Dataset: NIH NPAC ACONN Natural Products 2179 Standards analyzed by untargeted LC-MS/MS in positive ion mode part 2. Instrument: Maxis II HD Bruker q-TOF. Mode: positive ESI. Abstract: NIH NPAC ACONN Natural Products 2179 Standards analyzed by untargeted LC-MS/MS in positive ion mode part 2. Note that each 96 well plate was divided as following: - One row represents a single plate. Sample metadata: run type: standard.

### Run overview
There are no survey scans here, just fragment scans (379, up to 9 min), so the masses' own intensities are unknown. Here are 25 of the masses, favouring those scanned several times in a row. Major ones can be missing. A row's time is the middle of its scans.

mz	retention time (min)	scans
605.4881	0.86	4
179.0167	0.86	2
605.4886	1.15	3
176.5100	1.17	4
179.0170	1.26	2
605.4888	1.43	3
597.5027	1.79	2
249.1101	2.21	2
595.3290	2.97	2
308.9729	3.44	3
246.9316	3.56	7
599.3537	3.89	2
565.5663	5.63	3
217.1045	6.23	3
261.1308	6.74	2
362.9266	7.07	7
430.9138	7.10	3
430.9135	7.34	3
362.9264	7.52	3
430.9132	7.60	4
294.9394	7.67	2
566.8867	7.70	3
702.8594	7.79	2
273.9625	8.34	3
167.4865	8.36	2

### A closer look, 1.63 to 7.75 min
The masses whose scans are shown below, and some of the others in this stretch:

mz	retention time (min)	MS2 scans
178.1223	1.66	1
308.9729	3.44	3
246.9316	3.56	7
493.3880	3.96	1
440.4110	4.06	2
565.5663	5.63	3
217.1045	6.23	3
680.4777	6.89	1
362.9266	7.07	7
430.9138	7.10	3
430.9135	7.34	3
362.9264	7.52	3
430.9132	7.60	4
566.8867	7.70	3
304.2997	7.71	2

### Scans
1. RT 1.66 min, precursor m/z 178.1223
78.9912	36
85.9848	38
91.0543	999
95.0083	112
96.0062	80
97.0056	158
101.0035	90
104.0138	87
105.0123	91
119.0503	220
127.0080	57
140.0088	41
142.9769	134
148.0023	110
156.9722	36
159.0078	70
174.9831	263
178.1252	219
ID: Ion formula C11H16NO+; adduct and structure open.

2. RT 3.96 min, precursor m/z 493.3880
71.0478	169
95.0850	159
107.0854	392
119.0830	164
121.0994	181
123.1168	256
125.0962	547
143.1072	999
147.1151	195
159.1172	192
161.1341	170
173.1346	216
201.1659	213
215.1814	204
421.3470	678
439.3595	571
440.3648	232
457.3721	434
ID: Ion C30H53O5+, likely [M+H]+ of C30H52O5; structure open.
Chance of each structure for C30H52O5 [M+H]+:
CC(C)(O)C1CCC(C)(C2(O)CCC3(C)C2CC(O)C2C4(C)CCC(O)C(C)(C)C4CCC23C)O1 (6%)
CC(C)(O)C1CCC(C)(C2(O)CCC3(C)C2C(O)CC2C4(C)CCC(O)C(C)(C)C4CCC23C)O1 (5%)
other (89%)

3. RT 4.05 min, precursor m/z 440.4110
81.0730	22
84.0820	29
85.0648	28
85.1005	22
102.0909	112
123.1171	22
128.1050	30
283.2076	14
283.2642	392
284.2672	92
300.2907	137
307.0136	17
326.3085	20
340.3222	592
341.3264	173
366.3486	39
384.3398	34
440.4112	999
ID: Ion C27H54NO3+, likely [M+H]+ of C27H53NO3; structure open.
Chance of each structure for C27H53NO3 [M+H]+:
CCCCCCCCCCCCCCCC(=O)OCCN1C(C)(C)CC(O)CC1(C)C (in silico) (20%)
other (80%)

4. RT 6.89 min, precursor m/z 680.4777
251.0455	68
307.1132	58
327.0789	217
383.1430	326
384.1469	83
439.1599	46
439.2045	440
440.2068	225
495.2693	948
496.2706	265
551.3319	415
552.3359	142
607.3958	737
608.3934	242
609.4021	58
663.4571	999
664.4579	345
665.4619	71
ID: Ion formula C42H67NO4P+; adduct and structure open.

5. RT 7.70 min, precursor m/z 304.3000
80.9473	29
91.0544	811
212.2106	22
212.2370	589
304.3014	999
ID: Benzododecinium, CCCCCCCCCCCC[N+](C)(C)Cc1ccccc1 or a close isomer (C21H38N, [M]+). Class: Benzene and substituted derivatives.
Chance of each structure for C21H38N [M]+:
Benzododecinium, CCCCCCCCCCCC[N+](C)(C)Cc1ccccc1 (49%)
other (51%)

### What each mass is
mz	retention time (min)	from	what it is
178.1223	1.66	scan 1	C11H16NO+
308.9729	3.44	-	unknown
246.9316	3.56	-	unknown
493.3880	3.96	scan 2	probably C30H52O5 [M+H]+
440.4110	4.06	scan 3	probably C27H53NO3 [M+H]+
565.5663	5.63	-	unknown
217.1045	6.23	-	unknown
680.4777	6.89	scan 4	C42H67NO4P+
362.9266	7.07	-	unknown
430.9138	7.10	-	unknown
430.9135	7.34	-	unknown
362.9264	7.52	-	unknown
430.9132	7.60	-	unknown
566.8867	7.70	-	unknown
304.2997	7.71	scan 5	Benzododecinium or an isomer, C21H38N [M]+, usually a lab contaminant